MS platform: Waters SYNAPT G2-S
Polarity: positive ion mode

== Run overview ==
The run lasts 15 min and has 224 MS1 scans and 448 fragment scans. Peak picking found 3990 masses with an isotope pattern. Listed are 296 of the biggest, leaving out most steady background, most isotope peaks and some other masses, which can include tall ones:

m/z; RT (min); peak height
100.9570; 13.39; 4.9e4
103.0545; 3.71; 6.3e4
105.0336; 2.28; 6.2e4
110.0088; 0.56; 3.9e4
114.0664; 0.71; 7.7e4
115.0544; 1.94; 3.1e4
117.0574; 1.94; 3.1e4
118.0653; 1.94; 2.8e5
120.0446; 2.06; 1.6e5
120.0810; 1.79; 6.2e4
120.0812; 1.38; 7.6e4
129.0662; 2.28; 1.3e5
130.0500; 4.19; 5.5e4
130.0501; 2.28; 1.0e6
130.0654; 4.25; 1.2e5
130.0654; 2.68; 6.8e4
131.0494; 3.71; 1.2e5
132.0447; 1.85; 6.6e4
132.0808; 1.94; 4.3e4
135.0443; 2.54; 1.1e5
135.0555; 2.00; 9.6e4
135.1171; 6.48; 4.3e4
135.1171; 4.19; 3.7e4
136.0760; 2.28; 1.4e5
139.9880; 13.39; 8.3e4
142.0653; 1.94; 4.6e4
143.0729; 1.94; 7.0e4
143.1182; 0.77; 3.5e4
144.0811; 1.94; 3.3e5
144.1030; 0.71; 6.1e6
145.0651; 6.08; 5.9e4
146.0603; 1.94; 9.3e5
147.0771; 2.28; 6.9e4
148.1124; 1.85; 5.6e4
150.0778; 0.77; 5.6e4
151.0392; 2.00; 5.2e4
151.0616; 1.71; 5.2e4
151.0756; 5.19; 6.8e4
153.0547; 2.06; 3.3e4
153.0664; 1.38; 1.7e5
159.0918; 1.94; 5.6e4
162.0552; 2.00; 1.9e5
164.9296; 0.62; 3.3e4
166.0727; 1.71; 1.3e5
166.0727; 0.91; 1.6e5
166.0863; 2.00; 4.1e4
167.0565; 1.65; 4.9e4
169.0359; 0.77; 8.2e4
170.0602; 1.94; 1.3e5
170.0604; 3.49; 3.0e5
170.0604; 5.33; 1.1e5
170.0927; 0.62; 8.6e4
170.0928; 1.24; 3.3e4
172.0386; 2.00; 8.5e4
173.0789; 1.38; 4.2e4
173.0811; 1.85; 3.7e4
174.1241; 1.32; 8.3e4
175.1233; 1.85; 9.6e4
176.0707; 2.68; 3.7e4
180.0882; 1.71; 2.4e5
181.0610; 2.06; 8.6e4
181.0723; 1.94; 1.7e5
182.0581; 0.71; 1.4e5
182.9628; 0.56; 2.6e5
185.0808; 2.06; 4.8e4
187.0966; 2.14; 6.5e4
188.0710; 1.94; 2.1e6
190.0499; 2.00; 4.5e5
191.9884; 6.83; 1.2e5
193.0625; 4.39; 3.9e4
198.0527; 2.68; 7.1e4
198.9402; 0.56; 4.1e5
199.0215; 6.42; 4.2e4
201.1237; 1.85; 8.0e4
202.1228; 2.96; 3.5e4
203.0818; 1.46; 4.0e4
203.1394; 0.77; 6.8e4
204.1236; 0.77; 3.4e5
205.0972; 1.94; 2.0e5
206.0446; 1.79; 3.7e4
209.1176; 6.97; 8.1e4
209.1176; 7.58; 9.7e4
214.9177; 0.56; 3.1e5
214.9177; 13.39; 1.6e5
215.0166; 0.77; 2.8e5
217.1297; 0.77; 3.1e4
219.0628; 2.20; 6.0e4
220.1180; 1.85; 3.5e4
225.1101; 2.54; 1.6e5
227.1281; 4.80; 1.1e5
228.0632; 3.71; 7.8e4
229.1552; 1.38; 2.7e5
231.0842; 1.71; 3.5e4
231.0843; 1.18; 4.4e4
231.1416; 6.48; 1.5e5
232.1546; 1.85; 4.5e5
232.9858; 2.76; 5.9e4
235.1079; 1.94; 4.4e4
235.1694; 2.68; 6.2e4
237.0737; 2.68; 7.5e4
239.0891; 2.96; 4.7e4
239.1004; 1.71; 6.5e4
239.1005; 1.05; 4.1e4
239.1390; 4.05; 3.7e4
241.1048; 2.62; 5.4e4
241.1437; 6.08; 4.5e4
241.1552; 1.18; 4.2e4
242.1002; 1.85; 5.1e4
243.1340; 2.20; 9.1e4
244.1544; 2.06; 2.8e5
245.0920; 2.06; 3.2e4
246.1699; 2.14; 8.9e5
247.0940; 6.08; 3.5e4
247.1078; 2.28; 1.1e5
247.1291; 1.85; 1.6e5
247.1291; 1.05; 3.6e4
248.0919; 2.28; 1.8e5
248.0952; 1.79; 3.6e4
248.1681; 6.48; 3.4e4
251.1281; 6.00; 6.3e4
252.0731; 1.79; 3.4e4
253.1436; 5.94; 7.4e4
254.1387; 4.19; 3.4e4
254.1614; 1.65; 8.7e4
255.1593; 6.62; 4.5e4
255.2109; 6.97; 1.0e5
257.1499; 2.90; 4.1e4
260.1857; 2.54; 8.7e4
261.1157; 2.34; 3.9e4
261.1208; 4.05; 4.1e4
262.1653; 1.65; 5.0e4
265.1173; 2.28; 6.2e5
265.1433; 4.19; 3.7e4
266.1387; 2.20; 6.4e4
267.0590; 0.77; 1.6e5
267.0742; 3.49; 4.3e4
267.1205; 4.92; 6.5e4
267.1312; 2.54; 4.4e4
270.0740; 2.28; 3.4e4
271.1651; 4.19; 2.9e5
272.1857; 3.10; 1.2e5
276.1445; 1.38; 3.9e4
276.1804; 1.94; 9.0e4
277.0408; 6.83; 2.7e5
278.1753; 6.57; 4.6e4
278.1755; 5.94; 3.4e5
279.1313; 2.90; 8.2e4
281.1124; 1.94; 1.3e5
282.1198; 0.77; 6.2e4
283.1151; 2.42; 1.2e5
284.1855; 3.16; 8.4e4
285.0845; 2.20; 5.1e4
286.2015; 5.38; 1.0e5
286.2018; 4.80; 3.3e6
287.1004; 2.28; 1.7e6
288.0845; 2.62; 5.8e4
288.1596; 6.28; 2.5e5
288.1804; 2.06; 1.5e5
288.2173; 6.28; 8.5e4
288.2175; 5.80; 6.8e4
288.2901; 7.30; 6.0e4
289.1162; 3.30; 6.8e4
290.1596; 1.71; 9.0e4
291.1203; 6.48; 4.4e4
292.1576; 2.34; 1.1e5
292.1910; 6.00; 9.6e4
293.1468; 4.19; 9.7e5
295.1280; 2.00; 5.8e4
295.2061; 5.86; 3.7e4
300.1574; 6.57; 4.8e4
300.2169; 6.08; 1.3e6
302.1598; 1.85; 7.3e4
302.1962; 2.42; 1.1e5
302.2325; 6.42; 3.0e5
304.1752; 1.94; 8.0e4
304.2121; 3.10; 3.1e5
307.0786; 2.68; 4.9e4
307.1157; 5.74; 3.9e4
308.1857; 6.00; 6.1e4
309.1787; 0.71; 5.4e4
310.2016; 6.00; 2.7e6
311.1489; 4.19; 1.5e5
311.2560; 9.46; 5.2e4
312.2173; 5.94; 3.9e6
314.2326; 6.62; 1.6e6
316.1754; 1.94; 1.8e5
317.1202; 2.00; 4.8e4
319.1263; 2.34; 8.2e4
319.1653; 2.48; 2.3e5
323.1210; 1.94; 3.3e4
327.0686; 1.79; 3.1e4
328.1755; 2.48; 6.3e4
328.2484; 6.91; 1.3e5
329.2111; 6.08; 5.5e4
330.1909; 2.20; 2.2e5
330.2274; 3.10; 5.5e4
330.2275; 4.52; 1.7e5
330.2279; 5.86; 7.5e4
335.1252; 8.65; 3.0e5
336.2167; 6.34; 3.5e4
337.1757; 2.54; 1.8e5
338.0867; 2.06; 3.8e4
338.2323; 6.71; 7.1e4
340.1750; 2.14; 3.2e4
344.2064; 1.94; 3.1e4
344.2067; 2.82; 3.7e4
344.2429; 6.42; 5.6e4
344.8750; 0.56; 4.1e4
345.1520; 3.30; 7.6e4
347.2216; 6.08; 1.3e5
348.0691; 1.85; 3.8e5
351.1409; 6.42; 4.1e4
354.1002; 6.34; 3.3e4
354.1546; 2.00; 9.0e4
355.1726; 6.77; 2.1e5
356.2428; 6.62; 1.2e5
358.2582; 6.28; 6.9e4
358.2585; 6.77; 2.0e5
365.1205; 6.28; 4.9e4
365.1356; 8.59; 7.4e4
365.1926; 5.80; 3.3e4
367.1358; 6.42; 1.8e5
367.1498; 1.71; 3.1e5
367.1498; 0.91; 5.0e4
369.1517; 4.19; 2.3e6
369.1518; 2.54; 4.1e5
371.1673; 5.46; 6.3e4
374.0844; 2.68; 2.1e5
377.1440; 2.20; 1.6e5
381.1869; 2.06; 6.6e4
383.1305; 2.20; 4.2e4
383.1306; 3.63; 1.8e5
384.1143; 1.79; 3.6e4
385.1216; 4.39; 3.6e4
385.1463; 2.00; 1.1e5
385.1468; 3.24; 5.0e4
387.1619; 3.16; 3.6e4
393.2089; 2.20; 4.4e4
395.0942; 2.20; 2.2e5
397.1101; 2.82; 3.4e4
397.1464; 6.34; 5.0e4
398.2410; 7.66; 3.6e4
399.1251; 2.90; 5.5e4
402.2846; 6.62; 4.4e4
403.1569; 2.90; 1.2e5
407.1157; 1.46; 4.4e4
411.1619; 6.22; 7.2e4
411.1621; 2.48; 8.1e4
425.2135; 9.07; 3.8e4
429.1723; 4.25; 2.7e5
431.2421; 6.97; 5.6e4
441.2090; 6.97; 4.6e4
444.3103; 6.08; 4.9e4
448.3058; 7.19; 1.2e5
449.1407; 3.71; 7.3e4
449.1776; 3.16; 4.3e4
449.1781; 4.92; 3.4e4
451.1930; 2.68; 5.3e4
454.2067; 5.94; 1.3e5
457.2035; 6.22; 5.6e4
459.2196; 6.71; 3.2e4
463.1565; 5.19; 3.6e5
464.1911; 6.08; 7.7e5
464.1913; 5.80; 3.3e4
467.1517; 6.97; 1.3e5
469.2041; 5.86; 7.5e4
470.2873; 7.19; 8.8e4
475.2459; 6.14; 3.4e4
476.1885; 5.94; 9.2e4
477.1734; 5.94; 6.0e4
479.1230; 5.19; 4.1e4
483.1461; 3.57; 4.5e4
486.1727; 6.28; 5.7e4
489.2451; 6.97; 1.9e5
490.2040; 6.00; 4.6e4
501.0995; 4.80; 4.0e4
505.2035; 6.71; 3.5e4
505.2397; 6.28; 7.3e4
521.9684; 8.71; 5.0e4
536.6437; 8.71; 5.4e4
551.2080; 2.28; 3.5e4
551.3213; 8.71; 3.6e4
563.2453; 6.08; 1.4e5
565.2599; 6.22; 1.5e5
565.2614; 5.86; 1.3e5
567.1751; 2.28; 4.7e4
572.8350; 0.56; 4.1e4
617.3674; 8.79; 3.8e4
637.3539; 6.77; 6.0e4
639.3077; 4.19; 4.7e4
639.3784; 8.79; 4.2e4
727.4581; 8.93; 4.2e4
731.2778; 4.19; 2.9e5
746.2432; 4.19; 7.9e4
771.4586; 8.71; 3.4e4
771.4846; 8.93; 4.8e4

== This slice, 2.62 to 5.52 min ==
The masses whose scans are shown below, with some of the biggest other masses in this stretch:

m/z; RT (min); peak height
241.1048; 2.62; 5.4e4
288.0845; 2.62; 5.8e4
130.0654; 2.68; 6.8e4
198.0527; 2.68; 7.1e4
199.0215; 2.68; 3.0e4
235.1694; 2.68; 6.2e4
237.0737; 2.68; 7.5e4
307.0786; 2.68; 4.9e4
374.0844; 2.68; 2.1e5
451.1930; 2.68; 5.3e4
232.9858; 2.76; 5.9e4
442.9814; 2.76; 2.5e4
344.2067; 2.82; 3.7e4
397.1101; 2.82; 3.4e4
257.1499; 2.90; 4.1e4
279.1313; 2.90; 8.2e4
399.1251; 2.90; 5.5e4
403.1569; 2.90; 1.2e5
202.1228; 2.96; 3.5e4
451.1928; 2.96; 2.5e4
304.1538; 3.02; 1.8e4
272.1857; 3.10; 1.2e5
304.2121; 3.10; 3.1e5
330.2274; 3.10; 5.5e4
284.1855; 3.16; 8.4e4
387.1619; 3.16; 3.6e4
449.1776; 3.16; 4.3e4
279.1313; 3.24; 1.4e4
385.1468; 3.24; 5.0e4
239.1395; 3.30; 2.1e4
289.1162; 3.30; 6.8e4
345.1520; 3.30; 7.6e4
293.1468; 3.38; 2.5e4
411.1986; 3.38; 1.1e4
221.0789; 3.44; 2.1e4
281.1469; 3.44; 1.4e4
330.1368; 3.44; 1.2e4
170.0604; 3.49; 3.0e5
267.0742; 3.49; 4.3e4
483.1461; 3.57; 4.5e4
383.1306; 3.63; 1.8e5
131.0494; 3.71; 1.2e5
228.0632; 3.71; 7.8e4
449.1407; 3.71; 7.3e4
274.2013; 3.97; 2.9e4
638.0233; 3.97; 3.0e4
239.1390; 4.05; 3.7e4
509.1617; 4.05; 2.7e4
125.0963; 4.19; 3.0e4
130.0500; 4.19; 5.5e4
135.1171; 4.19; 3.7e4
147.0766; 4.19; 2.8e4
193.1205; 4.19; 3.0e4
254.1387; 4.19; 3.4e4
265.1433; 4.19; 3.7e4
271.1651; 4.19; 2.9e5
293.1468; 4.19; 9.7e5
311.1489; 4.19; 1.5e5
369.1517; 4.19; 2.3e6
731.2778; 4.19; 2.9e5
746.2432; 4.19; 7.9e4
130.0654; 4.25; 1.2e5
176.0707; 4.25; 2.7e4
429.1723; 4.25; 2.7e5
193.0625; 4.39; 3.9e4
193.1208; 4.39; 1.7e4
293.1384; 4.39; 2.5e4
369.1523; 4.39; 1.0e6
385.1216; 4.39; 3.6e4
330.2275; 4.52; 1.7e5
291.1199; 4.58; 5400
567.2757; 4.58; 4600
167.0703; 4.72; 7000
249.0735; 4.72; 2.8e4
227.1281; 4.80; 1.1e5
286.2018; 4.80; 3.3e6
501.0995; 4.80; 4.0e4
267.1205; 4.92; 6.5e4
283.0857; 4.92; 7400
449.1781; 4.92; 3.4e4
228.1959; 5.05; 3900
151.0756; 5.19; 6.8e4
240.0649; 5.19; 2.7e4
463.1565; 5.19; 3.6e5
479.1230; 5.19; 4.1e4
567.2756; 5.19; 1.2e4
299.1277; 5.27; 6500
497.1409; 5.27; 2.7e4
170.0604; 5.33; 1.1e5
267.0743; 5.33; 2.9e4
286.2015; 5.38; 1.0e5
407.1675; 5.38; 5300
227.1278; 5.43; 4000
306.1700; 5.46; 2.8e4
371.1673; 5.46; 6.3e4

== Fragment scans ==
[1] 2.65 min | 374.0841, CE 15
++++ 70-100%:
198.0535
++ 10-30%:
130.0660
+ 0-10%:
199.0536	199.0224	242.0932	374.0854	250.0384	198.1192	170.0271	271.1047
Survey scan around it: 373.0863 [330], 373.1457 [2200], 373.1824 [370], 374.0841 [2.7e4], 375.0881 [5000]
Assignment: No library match. Formula: undetermined. Precursor loses C6H8O6 to 198.0535. Small ions: 130.0660 C9H8N+.

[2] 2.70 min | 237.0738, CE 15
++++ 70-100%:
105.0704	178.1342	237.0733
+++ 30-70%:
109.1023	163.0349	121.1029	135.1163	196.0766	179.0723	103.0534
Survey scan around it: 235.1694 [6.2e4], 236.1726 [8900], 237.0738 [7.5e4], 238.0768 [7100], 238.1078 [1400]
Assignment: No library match. Formula: undetermined. Small ions: 109.1023 C8H13+, 105.0704 C8H9+.

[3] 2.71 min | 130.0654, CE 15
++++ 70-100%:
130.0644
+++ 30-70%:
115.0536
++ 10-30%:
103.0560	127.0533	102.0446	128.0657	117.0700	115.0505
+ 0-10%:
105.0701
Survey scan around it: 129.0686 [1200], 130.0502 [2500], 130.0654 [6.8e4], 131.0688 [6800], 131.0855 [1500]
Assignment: Ion formula C9H8N+; adduct and structure open.

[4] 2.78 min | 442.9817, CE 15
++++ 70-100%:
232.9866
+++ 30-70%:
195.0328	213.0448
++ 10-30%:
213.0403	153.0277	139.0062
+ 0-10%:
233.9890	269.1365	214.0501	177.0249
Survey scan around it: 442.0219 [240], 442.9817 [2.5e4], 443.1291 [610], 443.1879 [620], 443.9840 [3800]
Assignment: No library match. Formula candidates: C10H13N4O10P2S+, score 0.41.

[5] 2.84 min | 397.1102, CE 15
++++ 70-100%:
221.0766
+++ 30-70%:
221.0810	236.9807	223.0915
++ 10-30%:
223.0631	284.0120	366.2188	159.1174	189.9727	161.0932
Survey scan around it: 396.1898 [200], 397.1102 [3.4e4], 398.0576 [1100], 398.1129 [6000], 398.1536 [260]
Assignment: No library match. Formula: undetermined. Precursor loses C6H8O6 to 221.0810, C6H8O6 to 221.0766. Small ions: 159.1174 C12H15+.

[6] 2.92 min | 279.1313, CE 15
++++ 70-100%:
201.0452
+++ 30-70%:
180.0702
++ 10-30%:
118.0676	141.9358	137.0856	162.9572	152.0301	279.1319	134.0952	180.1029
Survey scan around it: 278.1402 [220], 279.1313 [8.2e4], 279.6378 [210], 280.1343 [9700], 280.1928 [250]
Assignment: Best ion formula, uncertain: C12H20N2NaO4+. A better scan would help confirm this. Some main peaks are unassigned, so the spectrum may be mixed.

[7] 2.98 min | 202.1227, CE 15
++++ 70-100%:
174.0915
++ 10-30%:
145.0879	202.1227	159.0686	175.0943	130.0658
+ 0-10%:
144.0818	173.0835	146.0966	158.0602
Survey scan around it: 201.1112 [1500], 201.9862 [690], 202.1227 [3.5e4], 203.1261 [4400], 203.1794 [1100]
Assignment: Tentatively 6-ethoxy-2,4-dimethylquinoline, CCOc1ccc2nc(C)cc(C)c2c1 (C13H15NO, [M+H]+). Class: Quinolines and derivatives.
Structure candidates for C13H15NO [M+H]+, most likely first:
  0.67 6-ethoxy-2,4-dimethylquinoline, CCOc1ccc2nc(C)cc(C)c2c1
  0.33 other
Peaks:
  130.0658 C9H8N+ (C4H8O lost)
  144.0818 C10H10N+ (C3H6O lost)
  146.0966 C10H12N+ (C3H4O lost)
  174.0915 C11H12NO+ (C2H4 lost)
  202.1227 precursor

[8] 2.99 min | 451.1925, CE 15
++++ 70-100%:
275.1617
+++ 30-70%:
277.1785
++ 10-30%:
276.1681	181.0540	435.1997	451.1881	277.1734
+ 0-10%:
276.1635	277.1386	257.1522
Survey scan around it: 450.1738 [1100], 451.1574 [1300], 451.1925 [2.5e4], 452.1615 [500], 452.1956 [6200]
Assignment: Best ion formula, uncertain: C21H32NaO9+.
Peaks:
  275.1617 C15H24NaO3+

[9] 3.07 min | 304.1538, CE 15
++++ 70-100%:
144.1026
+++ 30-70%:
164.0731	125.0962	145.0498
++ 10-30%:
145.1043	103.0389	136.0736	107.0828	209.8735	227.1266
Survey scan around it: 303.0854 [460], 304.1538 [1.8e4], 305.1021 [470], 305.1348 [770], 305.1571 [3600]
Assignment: Best ion formula, uncertain: C17H22NO4+.
Peaks:
  103.0389 C4H7O3+
  125.0962 C8H13O+
  144.1026 C7H14NO2+
  145.0498 C6H9O4+
  227.1266 C12H19O4+ (C5H3N lost)

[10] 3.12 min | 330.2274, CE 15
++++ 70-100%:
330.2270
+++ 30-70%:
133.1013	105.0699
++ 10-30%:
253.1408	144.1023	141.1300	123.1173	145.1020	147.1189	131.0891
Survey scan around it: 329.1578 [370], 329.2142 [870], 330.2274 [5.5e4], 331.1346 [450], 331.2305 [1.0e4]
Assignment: Ion formula C17H32NO5+; adduct and structure open. This ion alone may not settle the call.

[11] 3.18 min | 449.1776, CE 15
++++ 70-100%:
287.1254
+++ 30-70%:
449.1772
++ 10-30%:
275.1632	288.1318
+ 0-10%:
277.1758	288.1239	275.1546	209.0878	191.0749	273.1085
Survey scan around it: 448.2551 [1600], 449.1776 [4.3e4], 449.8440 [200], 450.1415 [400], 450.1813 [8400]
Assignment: Best ion formula, uncertain: C21H30NaO9+.
Peaks:
  277.1758 C15H26NaO3+
  287.1254 C15H20NaO4+
  449.1772 precursor

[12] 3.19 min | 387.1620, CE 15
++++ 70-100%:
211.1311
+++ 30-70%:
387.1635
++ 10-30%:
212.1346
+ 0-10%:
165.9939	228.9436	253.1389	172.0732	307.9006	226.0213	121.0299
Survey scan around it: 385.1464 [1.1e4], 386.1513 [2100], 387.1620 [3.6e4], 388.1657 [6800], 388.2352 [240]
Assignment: Ion C16H28NaO9+, likely [M+Na]+ of C16H28O9; structure open. A better scan would help confirm this.
Peaks:
  211.1311 C10H20NaO3+
  387.1635 precursor

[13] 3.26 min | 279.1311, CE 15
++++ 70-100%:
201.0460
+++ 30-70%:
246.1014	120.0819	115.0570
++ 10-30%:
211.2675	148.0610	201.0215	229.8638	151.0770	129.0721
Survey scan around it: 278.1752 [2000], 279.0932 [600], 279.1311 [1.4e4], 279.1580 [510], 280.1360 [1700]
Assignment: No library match. Formula: undetermined. Small ions: 120.0819 C8H10N+. Often a marker: 120.0819 (phenylalanine immonium); isomers are possible.

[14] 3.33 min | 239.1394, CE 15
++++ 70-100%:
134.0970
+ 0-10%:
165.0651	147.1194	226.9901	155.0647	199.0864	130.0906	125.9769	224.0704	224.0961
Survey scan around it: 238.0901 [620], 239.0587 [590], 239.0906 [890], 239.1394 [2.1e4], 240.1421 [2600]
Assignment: Ion C12H19N2O3+, likely [M+H]+ of C12H18N2O3; structure open. A better scan would help confirm this.
Structure candidates for C12H18N2O3 [M+H]+, most likely first:
  0.19 CC(=O)NC(CCCCn1cccc1)C(=O)O (in silico)
  0.81 other
Peaks:
  134.0970 C9H12N+
  165.0651 C8H9N2O2+ (C4H10O lost)

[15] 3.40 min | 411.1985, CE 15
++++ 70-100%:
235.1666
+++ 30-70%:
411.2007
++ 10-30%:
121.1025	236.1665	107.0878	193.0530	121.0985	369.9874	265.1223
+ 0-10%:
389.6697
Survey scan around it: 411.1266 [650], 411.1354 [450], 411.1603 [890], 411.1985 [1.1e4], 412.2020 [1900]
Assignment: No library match. Formula: undetermined. Precursor loses C6H8O6 to 235.1666. Small ions: 121.1025 C9H13+.

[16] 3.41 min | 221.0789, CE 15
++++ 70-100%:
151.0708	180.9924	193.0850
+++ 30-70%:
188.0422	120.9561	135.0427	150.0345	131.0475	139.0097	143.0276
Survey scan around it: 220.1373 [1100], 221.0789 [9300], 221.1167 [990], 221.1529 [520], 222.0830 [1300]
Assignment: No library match. Formula: undetermined. Precursor loses CO to 193.0850.

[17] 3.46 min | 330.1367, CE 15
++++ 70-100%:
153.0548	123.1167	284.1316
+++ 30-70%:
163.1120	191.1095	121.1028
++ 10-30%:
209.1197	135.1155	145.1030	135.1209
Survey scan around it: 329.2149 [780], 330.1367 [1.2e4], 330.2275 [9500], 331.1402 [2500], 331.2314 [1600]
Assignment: Best ion formula, uncertain: C15H24NO5S+. The spectrum may be mixed.
Structure candidates for C15H23NO5S [M+H]+, most likely first:
  0.21 CC1(C)C2CCC1(CS(=O)(=O)N1CCCC1C(=O)O)C(=O)C2
  0.79 other
Peaks:
  123.1167 C9H15+
  153.0548 C8H9O3+
  163.1120 C11H15O+
  191.1095 C9H19O2S+
  209.1197 C9H21O3S+
  284.1316 C14H22NO3S+ (CH2O2 lost)

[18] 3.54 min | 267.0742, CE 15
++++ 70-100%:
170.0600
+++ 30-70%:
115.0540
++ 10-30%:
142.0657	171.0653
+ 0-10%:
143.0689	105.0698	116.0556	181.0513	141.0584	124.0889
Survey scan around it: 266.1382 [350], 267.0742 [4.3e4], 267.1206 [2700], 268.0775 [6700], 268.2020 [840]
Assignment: Best ion formula, uncertain: C13H12N2NaO3+.
Structure candidates for C13H12N2O3 [M+Na]+, most likely first:
  0.15 2-[3-(1H-indol-2-yl)prop-2-enoylamino]acetic acid, O=C(O)CNC(=O)C=Cc1cc2ccccc2[nH]1
  0.05 Indolyl-3-acryloylglycine, O=C(O)CNC(=O)C=Cc1c[nH]c2ccccc12
  0.80 other
Peaks:
  105.0698 C8H9+
  115.0540 C9H7+
  142.0657 C10H8N+
  170.0600 C11H8NO+ (C2H4NNaO2 lost)

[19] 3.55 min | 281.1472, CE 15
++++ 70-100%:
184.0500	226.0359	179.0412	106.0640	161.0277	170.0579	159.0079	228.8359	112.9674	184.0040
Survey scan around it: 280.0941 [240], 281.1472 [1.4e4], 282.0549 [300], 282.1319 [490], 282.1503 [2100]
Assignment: Best ion formula, uncertain: C12H22N2NaO4+. This ion alone may not settle the call. Some main peaks are unassigned, so the spectrum may be mixed.

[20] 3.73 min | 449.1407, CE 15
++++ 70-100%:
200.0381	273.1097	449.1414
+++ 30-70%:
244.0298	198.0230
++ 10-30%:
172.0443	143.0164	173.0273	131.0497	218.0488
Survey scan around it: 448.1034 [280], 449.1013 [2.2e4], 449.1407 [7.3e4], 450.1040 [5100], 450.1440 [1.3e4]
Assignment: Best ion formula, uncertain: C20H26NaO10+. A better scan would help confirm this.

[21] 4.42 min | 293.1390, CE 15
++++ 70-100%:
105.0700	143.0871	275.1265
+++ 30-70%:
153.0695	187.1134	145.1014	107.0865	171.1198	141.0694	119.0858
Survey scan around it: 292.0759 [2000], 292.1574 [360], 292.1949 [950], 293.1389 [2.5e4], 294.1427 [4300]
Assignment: Best ion formula, uncertain: C16H21O5+.
Peaks:
  105.0700 C8H9+
  107.0865 C8H11+
  119.0858 C9H11+
  141.0694 C11H9+
  143.0871 C11H11+
  145.1014 C11H13+
  153.0695 C12H9+
  187.1134 C13H15O+
  275.1265 C16H19O4+ (H2O lost)

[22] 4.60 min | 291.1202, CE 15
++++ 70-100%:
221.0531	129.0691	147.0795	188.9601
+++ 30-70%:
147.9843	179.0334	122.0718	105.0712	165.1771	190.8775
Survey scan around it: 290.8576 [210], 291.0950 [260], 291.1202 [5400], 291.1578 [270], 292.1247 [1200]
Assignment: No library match. Formula: undetermined. Precursor loses C6H10O5 to 129.0691. Small ions: 105.0712 C8H9+.

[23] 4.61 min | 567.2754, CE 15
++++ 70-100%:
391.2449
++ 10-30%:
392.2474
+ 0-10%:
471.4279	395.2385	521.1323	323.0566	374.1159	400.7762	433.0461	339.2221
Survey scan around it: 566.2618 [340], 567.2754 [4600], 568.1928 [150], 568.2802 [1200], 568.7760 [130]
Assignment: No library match. Formula: undetermined. Precursor loses C6H8O6 to 391.2449.

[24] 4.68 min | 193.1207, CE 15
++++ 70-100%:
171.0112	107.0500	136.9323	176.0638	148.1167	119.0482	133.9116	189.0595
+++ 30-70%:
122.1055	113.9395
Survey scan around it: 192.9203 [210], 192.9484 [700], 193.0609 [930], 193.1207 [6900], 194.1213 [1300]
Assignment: Best ion formula, uncertain: C12H17O2+. A better scan would help confirm this. Some main peaks are unassigned, so the spectrum may be mixed.

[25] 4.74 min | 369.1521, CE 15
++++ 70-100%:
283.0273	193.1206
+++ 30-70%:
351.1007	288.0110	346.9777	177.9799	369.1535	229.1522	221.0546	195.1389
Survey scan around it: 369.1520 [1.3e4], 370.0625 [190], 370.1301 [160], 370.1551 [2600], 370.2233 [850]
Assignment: Best ion formula, uncertain: C16H26NaO8+. A better scan would help confirm this. Some main peaks are unassigned, so the spectrum may be mixed.

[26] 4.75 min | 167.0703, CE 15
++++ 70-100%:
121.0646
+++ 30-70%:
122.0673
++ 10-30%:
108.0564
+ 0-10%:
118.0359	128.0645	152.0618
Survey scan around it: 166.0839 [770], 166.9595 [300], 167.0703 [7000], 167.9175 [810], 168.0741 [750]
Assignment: Ion C9H11O3+, likely [M+H]+ of C9H10O3; structure open.
Structure candidates for C9H10O3 [M+H]+, most likely first:
  0.21 3-Methoxyphenylacetic acid, COc1cccc(CC(=O)O)c1
  0.79 other
Peaks:
  121.0646 C8H9O+ (CH2O2 lost)

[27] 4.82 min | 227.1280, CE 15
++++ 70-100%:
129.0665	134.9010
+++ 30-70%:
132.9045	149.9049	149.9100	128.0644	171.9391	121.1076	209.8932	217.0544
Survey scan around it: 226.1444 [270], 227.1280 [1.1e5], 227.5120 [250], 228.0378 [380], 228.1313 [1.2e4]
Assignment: Best ion formula, uncertain: C12H19O4+. A better scan would help confirm this. Some main peaks are unassigned, so the spectrum may be mixed.

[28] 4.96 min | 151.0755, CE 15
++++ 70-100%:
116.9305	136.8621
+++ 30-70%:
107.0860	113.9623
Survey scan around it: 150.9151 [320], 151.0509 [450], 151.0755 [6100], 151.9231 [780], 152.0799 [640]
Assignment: Best ion formula, uncertain: C9H11O2+. Some main peaks are unassigned, so the spectrum may be mixed.

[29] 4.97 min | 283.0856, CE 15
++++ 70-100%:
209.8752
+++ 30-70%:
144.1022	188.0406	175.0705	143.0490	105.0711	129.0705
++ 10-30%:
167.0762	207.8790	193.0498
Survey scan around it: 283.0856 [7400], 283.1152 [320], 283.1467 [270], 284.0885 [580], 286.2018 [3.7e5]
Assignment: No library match. Formula: undetermined. Small ions: 129.0705 C10H9+, 105.0711 C8H9+.

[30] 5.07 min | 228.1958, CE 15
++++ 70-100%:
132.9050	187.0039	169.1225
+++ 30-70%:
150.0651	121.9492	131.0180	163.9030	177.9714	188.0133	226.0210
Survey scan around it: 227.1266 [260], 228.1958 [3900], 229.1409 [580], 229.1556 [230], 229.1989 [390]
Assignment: Best ion formula, uncertain: C13H26NO2+. Some main peaks are unassigned, so the spectrum may be mixed.

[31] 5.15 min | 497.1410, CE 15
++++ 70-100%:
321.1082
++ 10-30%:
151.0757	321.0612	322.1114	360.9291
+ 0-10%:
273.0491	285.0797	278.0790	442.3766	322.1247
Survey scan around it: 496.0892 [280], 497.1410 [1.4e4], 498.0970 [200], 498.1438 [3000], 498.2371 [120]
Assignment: Best ion formula, uncertain: C24H26NaO10+. A better scan would help confirm this.
Peaks:
  151.0757 C9H11O2+
  285.0797 C9H17O10+
  321.1082 C18H18NaO4+

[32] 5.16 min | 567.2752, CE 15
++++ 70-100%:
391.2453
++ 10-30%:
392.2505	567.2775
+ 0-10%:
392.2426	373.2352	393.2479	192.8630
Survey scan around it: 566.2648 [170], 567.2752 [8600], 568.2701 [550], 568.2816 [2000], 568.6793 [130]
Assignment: Ion C27H44NaO11+, likely [M+Na]+ of C27H44O11; structure open.
Peaks:
  391.2453 C21H36NaO5+
  567.2775 precursor

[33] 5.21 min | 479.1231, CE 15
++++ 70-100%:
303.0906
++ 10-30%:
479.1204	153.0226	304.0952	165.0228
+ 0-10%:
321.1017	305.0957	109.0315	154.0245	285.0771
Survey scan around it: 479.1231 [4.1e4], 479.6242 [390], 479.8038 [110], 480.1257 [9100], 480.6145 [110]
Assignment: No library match. Formula candidates: C20H23N4O8S+, score 0.10. Precursor loses C6H8O6 to 303.0906.

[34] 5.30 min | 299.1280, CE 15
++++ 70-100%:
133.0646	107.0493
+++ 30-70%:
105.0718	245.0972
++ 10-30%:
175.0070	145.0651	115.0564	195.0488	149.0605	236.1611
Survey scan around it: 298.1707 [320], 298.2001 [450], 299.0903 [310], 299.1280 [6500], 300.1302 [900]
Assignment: Ion formula C18H19O4+; adduct and structure open.
Structure candidates for C18H18O4 [M+H]+, most likely first:
  0.26 Enterolactone, O=C1OCC(Cc2cccc(O)c2)C1Cc1cccc(O)c1
  0.08 3,4-bis[(4-hydroxyphenyl)methyl]oxolan-2-one, O=C1OCC(Cc2ccc(O)cc2)C1Cc1ccc(O)cc1
  0.66 other
Peaks:
  107.0493 C7H7O+
  133.0646 C9H9O+
  145.0651 C10H9O+
  149.0605 C9H9O2+
  245.0972 C18H13O+ (3 H2O lost)

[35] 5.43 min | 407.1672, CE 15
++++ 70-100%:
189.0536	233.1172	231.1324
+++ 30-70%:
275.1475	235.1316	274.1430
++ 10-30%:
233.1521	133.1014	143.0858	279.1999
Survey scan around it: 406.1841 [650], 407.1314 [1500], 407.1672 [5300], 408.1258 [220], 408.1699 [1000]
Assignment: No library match. Formula candidates: C16H27N2O10+, score 0.09. Small ions: 143.0858 C11H11+, 133.1014 C10H13+.

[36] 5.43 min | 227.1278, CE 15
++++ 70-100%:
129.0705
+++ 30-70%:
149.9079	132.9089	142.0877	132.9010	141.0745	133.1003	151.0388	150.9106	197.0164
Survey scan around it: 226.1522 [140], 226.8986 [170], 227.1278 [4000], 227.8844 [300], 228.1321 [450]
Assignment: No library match. Formula: undetermined.

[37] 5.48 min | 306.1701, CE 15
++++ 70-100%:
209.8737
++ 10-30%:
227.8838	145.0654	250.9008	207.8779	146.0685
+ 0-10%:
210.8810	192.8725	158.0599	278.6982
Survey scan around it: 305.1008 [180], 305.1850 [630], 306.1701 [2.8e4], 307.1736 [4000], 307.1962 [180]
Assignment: Best ion formula, uncertain: C17H24NO4+. A better scan would help confirm this. Some main peaks are unassigned, so the spectrum may be mixed.

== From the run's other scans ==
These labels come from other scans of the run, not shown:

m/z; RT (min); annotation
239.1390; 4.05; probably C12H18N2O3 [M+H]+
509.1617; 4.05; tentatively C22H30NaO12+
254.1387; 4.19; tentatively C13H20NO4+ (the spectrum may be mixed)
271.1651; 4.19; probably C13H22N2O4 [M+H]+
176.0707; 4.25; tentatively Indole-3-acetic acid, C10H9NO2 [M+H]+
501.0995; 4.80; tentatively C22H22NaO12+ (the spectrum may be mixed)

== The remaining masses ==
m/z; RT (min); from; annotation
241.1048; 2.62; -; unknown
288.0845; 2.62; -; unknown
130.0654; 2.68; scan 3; probably C9H8N+
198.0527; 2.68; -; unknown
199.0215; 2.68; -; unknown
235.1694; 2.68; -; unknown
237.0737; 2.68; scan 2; unknown
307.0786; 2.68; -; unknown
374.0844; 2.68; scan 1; unknown
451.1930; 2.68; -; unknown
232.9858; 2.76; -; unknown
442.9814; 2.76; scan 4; unknown
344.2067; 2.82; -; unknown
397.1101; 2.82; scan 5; unknown
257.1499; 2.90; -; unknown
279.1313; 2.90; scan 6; tentatively C12H20N2NaO4+ (the spectrum may be mixed)
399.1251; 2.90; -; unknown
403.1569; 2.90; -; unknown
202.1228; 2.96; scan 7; tentatively 6-ethoxy-2,4-dimethylquinoline, C13H15NO [M+H]+
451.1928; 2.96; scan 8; tentatively C21H32NaO9+
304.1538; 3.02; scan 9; tentatively C17H22NO4+
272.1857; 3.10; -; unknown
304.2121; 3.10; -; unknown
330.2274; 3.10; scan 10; probably C17H32NO5+
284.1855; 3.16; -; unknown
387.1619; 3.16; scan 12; probably C16H28O9 [M+Na]+
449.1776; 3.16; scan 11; tentatively C21H30NaO9+
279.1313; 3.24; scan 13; unknown
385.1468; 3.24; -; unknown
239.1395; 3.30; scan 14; probably C12H18N2O3 [M+H]+
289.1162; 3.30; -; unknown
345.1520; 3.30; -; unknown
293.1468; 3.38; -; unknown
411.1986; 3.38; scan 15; unknown
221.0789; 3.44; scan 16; unknown
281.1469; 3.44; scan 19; tentatively C12H22N2NaO4+ (the spectrum may be mixed)
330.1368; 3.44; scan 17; tentatively C15H24NO5S+ (the spectrum may be mixed)
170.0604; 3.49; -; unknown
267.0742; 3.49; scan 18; tentatively C13H12N2NaO3+
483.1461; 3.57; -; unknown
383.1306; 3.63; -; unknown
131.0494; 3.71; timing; probably an in-source fragment of the molecule that gives 449.1407 (tentatively C20H26NaO10+)
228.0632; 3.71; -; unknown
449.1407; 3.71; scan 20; tentatively C20H26NaO10+
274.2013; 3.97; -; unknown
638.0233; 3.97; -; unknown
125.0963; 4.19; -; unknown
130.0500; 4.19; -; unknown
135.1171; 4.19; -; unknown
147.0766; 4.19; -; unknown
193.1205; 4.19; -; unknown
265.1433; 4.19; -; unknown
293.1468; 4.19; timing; probably [M+Na]+ of the molecule that gives 271.1651 (C13H22N2O4)
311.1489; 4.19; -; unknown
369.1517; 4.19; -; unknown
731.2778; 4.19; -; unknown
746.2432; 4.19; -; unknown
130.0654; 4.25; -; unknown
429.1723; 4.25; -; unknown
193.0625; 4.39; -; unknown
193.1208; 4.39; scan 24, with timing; C12H17O2+, probably an in-source fragment of the molecule that gives 369.1523 (tentatively C16H26NaO8+)
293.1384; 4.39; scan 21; tentatively C16H21O5+
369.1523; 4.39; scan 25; tentatively C16H26NaO8+ (the spectrum may be mixed)
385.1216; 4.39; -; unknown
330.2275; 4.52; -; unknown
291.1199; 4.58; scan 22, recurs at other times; unknown (perhaps background, or a peak's tail)
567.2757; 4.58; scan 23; unknown
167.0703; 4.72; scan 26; probably C9H10O3 [M+H]+
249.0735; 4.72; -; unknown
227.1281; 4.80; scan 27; tentatively C12H19O4+ (the spectrum may be mixed)
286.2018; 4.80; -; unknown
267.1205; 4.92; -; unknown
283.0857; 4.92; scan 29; unknown
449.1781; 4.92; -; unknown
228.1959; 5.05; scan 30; tentatively C13H26NO2+ (the spectrum may be mixed)
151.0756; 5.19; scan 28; tentatively C9H11O2+ (the spectrum may be mixed)
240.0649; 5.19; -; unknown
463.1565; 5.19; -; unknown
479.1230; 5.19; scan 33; unknown
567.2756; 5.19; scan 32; probably C27H44O11 [M+Na]+
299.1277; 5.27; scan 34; C18H19O4+
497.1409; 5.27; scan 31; tentatively C24H26NaO10+
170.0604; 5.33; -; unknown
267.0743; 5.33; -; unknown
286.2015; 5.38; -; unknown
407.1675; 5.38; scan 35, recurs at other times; unknown (perhaps background, or a peak's tail)
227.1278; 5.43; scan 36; unknown
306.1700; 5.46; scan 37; tentatively C17H24NO4+ (the spectrum may be mixed)
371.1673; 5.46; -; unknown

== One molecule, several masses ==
- At 4.19 min, 2 masses probably come from one molecule, C13H22N2O4: 271.1651 [M+H]+ and 293.1468 [M+Na]+.